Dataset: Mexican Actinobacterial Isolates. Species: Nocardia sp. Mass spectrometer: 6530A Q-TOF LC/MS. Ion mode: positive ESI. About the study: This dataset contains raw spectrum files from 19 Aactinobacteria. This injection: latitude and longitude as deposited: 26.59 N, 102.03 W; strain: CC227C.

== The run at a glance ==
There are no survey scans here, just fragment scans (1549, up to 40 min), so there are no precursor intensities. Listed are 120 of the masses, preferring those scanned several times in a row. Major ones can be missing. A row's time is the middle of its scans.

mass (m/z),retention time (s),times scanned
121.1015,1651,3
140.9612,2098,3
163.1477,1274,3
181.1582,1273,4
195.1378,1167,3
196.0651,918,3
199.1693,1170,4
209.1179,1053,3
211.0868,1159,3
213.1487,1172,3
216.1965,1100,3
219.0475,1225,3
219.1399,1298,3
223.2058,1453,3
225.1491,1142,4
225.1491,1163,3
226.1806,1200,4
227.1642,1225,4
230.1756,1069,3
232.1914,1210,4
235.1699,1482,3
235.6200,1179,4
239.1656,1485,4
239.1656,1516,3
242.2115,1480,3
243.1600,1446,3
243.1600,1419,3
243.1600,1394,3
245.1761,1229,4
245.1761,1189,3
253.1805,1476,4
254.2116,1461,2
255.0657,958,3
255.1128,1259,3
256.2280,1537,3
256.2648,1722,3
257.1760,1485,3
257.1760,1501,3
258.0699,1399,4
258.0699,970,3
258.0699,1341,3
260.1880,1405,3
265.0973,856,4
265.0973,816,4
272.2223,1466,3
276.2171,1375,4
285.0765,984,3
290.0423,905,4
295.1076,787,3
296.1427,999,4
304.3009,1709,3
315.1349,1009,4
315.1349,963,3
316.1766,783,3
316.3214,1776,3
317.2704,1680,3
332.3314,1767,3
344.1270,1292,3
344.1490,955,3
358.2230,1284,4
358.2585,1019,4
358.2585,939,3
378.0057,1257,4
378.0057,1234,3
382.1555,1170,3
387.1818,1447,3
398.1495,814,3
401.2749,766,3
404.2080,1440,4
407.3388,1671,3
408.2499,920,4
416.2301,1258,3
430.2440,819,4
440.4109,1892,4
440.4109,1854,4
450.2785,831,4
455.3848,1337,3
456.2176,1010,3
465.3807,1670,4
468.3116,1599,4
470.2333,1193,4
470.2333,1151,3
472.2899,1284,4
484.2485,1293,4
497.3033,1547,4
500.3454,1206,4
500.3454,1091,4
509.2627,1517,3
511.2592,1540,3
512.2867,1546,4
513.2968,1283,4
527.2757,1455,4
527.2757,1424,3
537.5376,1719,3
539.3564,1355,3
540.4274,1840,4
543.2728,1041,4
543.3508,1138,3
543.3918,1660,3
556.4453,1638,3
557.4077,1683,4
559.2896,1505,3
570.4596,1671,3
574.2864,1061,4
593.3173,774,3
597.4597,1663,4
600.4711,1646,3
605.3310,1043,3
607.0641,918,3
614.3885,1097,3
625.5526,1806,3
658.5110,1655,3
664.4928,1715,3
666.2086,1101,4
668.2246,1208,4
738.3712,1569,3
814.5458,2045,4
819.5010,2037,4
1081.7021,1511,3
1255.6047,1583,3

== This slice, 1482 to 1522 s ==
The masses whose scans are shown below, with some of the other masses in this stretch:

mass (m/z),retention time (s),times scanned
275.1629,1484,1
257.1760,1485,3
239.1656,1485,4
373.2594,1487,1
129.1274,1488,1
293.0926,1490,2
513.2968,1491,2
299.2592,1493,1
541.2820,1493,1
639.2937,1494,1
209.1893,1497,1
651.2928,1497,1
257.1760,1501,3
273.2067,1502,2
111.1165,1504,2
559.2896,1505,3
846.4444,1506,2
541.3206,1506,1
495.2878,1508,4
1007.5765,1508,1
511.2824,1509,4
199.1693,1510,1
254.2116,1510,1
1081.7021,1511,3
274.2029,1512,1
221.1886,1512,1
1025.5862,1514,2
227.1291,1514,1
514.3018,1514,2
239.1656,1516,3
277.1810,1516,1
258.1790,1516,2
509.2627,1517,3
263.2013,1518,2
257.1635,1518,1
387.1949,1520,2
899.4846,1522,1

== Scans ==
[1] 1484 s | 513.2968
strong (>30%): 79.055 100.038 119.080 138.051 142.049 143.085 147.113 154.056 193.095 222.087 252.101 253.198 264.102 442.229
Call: Fragments with one fitting formula: 79.055 C6H7+. No confident formula. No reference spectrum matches.

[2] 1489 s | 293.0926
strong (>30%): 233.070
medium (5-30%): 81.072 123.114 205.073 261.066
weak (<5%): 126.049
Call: C17H13N2O3+; most likely C17H12N2O3 as [M+H]+. No structure assigned.
Annotated peaks:
- 233.070 C15H9N2O+ (C2H4O2 lost)
- 261.066 C16H9N2O2+ (CH4O lost)
Chance of each structure for C17H12N2O3 [M+H]+:
- 0.23 Phaitanthrin e, COC(=O)c1c2ccccc2n2c(=O)c3ccccc3[nH]c12
- 0.03 methyl 1-(furan-3-yl)-9H-pyrido[3,4-b]indole-3-carboxylate, COC(=O)c1cc2c([nH]c3ccccc32)c(-c2ccoc2)n1
- 0.74 other

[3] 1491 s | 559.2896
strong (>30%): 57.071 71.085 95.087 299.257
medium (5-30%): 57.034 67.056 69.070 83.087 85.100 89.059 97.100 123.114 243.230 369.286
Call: A weak lead: LPI 15:0, C24H47O12P, [M+H]+.
Annotated peaks:
- 57.034 C3H5O+
- 57.071 C4H9+
- 67.056 C5H7+
- 69.070 C5H9+
- 71.085 C5H11+
- 85.100 C6H13+
- 89.059 C4H9O2+
- 95.087 C7H11+
- 97.100 C7H13+
- 243.230 C15H31O2+
- 299.257 C18H35O3+

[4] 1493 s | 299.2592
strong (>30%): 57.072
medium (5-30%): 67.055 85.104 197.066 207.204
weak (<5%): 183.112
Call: Ion formula C18H35O3+; adduct and structure open. This scan alone may not settle the call. Some main peaks are unassigned, so the spectrum may be mixed.

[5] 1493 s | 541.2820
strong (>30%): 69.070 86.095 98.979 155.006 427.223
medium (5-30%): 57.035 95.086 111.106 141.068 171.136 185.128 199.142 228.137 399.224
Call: Fragments with one fitting formula: 86.095 C5H12N+, 69.070 C5H9+, 57.035 C3H5O+. No confident formula. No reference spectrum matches.

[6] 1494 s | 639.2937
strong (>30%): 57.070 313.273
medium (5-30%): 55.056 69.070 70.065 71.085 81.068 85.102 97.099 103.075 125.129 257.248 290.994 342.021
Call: Fragments with one fitting formula: 97.099 C7H13+, 85.102 C6H13+, 71.085 C5H11+, 70.065 C4H8N+, 69.070 C5H9+, 57.070 C4H9+, 55.056 C4H7+. No confident formula. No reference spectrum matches.

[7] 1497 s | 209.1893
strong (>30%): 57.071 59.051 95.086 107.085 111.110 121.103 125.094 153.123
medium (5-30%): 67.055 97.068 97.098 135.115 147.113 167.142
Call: Neutral losses: C3H6 to 167.142. Fragments with one fitting formula: 95.086 C7H11+, 59.051 C3H7O+, 57.071 C4H9+. No confident formula. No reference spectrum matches.

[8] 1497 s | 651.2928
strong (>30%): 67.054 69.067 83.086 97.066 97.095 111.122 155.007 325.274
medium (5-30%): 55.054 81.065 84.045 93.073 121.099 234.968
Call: Fragments with one fitting formula: 97.066 C6H9O+, 84.045 C4H6NO+, 83.086 C6H11+, 55.054 C4H7+. No confident formula. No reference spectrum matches.

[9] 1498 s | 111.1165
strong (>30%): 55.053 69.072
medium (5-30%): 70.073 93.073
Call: Ion formula C8H15+; adduct and structure open. This scan alone may not settle the call. Some main peaks are unassigned, so the spectrum may be mixed.

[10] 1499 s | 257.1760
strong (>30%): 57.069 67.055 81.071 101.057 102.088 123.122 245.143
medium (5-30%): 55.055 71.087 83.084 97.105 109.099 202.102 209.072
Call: Fragments with one fitting formula: 83.084 C6H11+, 81.071 C6H9+, 71.087 C5H11+, 67.055 C5H7+, 57.069 C4H9+, 55.055 C4H7+. No confident formula. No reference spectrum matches.

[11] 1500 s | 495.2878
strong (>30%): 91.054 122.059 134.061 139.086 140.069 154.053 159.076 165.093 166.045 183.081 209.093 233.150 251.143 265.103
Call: Formula candidates: C26H43N2O5S+, score 0.14. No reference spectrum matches.

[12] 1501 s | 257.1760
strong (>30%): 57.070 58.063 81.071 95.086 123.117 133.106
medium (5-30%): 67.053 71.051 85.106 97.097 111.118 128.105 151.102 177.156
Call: Tentative composition C14H25O4+.
Annotated peaks:
- 57.070 C4H9+
- 67.053 C5H7+ (C9H18O4 lost)
- 71.051 C4H7O+ (C10H18O3 lost)
- 81.071 C6H9+ (C8H16O4 lost)
- 95.086 C7H11+ (C7H14O4 lost)
- 111.118 C8H15+ (C6H10O4 lost)
- 123.117 C9H15+ (C5H10O4 lost)

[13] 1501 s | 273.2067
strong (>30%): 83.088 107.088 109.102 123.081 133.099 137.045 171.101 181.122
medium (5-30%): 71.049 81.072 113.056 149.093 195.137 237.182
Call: Tentative composition C15H29O4+. Some main peaks are unassigned, so the spectrum may be mixed.

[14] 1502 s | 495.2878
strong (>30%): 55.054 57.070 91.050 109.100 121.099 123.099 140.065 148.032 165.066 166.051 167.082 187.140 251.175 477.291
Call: Fragments with one fitting formula: 57.070 C4H9+, 55.054 C4H7+. Formula candidates: C26H43N2O5S+, score 0.08. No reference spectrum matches.

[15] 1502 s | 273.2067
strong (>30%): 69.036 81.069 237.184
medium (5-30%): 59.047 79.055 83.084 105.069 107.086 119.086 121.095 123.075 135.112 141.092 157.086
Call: Tentative composition C15H29O4+.
Annotated peaks:
- 79.055 C6H7+
- 81.069 C6H9+ (C9H20O4 lost)
- 83.084 C6H11+ (C9H18O4 lost)
- 105.069 C8H9+
- 107.086 C8H11+
- 119.086 C9H11+
- 141.092 C8H13O2+ (C7H16O2 lost)
- 157.086 C8H13O3+ (C7H16O lost)
- 237.184 C15H25O2+ (2 H2O lost)
Chance of each structure for C15H28O4 [M+H]+:
- 0.12 7,10-Epoxy-2-farnesene-1,6,11-triol, CC(=CCO)CCC(O)C1(C)CCC(C(C)(C)O)O1
- 0.05 7,10-epoxycycloneran-3,11,12-triol, CC1C(C2(C)CCC(C(C)(O)CO)O2)CCC1(C)O
- 0.83 other

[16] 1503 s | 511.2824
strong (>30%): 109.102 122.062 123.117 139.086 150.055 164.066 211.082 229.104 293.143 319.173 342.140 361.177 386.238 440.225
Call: Fragments with one fitting formula: 123.117 C9H15+, 109.102 C8H13+. No confident formula. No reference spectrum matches.

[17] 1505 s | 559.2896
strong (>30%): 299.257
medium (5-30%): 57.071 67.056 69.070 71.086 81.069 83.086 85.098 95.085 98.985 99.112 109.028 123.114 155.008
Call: A weak lead: LPI 15:0, C24H47O12P, [M+H]+.
Annotated peaks:
- 57.071 C4H9+
- 67.056 C5H7+
- 69.070 C5H9+
- 71.086 C5H11+
- 81.069 C6H9+
- 83.086 C6H11+
- 95.085 C7H11+
- 98.985 H4O4P+
- 109.028 C6H5O2+
- 299.257 C18H35O3+

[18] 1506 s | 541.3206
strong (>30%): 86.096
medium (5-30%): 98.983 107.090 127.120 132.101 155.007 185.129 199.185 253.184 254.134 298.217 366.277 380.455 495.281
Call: Fragments with one fitting formula: 86.096 C5H12N+. No confident formula. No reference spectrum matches.

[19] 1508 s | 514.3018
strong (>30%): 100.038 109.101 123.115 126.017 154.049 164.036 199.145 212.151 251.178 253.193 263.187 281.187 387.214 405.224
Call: Fragments with one fitting formula: 109.101 C8H13+. No confident formula. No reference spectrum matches.

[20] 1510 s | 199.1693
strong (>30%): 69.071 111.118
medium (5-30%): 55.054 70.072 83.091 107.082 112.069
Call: Ion formula C12H23O2+; adduct and structure open.
Annotated peaks:
- 55.054 C4H7+ (C8H16O2 lost)
- 69.071 C5H9+ (C7H14O2 lost)
- 111.118 C8H15+ (C4H8O2 lost)

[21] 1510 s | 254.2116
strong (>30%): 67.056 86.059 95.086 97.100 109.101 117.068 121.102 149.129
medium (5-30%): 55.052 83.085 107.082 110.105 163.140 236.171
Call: Tentative composition C15H28NO2+.
Annotated peaks:
- 83.085 C6H11+ (C9H17NO2 lost)
- 86.059 C4H8NO+ (C11H20O lost)
- 95.086 C7H11+ (C8H17NO2 lost)
- 97.100 C7H13+ (C8H15NO2 lost)
- 109.101 C8H13+ (C7H15NO2 lost)
- 117.068 C9H9+
- 121.102 C9H13+ (C6H15NO2 lost)

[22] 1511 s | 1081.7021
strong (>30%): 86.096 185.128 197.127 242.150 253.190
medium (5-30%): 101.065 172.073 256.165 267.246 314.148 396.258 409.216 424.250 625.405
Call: Fragments with one fitting formula: 86.096 C5H12N+. No confident formula. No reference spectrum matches.

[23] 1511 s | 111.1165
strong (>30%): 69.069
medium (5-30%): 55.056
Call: Ion formula C8H15+; adduct and structure open.
Annotated peaks:
- 55.056 C4H7+ (C4H8 lost)
- 69.069 C5H9+ (C3H6 lost)

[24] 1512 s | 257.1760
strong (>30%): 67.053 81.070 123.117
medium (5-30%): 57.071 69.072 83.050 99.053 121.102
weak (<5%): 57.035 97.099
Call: Tentative composition C14H25O4+.
Annotated peaks:
- 57.035 C3H5O+
- 57.071 C4H9+
- 67.053 C5H7+ (C9H18O4 lost)
- 81.070 C6H9+ (C8H16O4 lost)
- 83.050 C5H7O+ (C9H18O3 lost)
- 121.102 C9H13+ (C5H12O4 lost)
- 123.117 C9H15+ (C5H10O4 lost)
Chance of each structure for C14H24O4 [M+H]+:
- 0.10 CC(C)CCCCCC(=O)OCC1COC(=O)C1 (in silico)
- 0.90 other

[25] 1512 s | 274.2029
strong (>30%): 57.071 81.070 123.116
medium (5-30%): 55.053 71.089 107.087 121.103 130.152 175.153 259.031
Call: Formula candidates: C14H28NO4+, score 0.64. Top candidate: [M+H]+ of C14H27NO4. Under C14H28NO4+: fragment formulas: 123.116 C9H15+, 107.087 C8H11+, 81.070 C6H9+, 57.071 C4H9+, 55.053 C4H7+. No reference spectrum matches.

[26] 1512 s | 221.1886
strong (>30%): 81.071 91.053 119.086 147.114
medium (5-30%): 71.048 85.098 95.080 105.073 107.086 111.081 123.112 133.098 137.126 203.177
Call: Ion formula C15H25O+; adduct and structure open.
Annotated peaks:
- 71.048 C4H7O+ (C11H18 lost)
- 81.071 C6H9+ (C9H16O lost)
- 91.053 C7H7+ (C8H18O lost)
- 107.086 C8H11+ (C7H14O lost)
- 111.081 C7H11O+ (C8H14 lost)
- 119.086 C9H11+ (C6H14O lost)
Chance of each structure for C15H24O [M+H]+:
- 0.34 b-Caryophyllene oxide, C=C1CCC2OC2(C)CCC2C1CC2(C)C
- 0.66 other

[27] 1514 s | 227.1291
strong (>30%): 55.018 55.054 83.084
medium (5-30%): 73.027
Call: C12H19O4+; most likely C12H18O4 as [M+H]+. No structure assigned.
Annotated peaks:
- 55.018 C3H3O+ (C9H16O3 lost)
- 55.054 C4H7+ (C8H12O4 lost)
- 73.027 C3H5O2+ (C9H14O2 lost)
- 83.084 C6H11+ (C6H8O4 lost)
Chance of each structure for C12H18O4 [M+H]+:
- 0.49 1,6-Bis(acryloyloxy)hexane, C=CC(=O)OCCCCCCOC(=O)C=C
- 0.07 (3-methyl-5-prop-2-enoyloxypentyl) prop-2-enoate, C=CC(=O)OCCC(C)CCOC(=O)C=C
- 0.04 2-prop-2-enoyloxyhexyl prop-2-enoate, C=CC(=O)OCC(CCCC)OC(=O)C=C
- 0.04 5-prop-2-enoyloxyhexyl prop-2-enoate, C=CC(=O)OCCCCC(C)OC(=O)C=C
- 0.36 other

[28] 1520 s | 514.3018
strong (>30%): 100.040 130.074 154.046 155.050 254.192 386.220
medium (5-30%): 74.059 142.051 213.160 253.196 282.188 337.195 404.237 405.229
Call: Fragments with one fitting formula: 74.059 C3H8NO+. No confident formula. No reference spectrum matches.

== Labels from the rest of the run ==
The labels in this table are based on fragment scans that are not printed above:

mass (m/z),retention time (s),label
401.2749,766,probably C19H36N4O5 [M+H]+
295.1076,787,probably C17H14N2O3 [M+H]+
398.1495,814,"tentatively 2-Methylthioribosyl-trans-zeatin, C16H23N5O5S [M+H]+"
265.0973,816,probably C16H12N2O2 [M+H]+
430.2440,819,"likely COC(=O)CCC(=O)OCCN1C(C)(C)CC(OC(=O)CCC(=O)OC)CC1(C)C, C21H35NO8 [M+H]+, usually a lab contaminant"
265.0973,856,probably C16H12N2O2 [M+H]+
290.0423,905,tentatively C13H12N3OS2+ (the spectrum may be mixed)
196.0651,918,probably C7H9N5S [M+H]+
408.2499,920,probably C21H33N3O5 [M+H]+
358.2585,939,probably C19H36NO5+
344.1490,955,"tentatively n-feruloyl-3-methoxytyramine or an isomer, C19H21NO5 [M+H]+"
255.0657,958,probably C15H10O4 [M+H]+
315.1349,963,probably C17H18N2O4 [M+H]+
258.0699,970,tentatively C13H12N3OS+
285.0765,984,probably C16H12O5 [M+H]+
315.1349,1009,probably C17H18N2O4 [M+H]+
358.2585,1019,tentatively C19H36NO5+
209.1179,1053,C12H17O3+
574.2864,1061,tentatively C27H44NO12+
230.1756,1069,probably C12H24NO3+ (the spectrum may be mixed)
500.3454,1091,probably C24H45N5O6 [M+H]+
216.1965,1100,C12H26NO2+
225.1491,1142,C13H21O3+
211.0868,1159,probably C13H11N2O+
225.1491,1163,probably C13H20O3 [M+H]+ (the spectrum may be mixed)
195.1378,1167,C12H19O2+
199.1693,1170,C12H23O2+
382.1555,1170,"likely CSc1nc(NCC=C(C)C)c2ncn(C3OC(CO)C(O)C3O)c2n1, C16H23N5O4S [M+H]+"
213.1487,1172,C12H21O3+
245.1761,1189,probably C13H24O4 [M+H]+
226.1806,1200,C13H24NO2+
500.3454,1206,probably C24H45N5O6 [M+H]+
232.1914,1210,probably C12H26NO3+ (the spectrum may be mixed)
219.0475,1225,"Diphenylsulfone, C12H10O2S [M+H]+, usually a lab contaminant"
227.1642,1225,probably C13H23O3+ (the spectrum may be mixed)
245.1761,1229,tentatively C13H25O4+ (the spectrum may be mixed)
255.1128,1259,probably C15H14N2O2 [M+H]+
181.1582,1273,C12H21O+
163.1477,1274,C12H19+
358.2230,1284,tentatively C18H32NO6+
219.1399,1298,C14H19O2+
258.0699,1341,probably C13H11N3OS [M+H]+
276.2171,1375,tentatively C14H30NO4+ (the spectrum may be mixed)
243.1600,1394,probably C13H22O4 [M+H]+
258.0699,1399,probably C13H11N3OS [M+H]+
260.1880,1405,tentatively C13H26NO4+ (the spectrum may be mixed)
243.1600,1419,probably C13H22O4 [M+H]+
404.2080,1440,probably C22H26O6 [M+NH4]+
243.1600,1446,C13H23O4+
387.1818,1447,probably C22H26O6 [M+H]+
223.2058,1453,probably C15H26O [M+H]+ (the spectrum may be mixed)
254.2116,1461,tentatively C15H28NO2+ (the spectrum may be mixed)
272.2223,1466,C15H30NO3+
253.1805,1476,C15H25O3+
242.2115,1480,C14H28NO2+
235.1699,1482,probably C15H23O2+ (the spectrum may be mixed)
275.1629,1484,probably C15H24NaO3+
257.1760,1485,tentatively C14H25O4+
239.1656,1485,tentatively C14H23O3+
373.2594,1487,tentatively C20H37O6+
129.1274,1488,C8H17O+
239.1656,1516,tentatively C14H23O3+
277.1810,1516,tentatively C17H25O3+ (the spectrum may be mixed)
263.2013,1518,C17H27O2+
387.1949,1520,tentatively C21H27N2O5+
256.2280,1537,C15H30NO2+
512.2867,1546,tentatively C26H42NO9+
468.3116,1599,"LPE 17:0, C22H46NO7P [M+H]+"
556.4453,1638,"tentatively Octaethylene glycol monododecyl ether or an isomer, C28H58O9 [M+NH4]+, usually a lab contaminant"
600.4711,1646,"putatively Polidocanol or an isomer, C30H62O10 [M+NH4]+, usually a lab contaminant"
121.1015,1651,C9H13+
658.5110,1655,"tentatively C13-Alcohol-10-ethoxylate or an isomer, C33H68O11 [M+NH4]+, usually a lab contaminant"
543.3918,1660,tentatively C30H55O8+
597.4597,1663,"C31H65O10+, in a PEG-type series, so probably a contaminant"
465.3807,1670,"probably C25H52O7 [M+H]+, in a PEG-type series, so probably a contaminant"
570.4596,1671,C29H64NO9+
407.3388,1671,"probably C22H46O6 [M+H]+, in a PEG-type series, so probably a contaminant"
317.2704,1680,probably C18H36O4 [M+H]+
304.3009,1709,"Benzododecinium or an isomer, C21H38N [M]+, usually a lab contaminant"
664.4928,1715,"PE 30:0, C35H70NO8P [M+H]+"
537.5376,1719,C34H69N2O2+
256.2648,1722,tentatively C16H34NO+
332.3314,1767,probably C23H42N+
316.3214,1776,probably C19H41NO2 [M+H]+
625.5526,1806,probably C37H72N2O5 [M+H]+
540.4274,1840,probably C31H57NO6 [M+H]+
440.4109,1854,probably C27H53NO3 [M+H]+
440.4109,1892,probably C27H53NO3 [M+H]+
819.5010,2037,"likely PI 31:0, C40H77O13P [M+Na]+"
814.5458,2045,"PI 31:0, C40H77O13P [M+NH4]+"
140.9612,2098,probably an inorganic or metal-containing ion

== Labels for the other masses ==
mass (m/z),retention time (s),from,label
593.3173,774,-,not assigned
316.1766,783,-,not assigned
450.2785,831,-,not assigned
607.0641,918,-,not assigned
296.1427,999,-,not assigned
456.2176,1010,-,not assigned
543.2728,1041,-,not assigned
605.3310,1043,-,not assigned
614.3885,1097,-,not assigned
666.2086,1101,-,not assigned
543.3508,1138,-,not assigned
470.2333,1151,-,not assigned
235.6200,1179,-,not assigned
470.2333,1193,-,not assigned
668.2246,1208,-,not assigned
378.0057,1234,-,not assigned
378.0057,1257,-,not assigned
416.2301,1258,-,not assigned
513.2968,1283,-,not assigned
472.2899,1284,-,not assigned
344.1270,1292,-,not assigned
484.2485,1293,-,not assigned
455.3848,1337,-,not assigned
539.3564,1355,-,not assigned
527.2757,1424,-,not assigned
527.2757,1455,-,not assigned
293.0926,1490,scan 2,probably C17H12N2O3 [M+H]+
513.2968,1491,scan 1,not assigned
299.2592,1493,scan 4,probably C18H35O3+ (the spectrum may be mixed)
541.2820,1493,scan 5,not assigned
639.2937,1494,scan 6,not assigned
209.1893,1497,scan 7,not assigned
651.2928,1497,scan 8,not assigned
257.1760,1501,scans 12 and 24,tentatively C14H25O4+
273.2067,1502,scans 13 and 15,tentatively C15H29O4+ (the spectrum may be mixed)
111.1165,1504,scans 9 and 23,probably C8H15+ (the spectrum may be mixed)
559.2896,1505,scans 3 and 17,"tentatively LPI 15:0, C24H47O12P [M+H]+"
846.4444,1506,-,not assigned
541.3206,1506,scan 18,not assigned
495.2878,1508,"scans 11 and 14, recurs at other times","not assigned (perhaps background, or a peak's tail)"
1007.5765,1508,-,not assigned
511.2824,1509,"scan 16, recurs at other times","not assigned (perhaps background, or a peak's tail)"
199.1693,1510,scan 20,C12H23O2+
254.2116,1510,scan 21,tentatively C15H28NO2+
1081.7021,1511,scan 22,not assigned
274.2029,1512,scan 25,not assigned
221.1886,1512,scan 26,C15H25O+
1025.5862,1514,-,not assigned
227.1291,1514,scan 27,probably C12H18O4 [M+H]+
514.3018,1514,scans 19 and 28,not assigned
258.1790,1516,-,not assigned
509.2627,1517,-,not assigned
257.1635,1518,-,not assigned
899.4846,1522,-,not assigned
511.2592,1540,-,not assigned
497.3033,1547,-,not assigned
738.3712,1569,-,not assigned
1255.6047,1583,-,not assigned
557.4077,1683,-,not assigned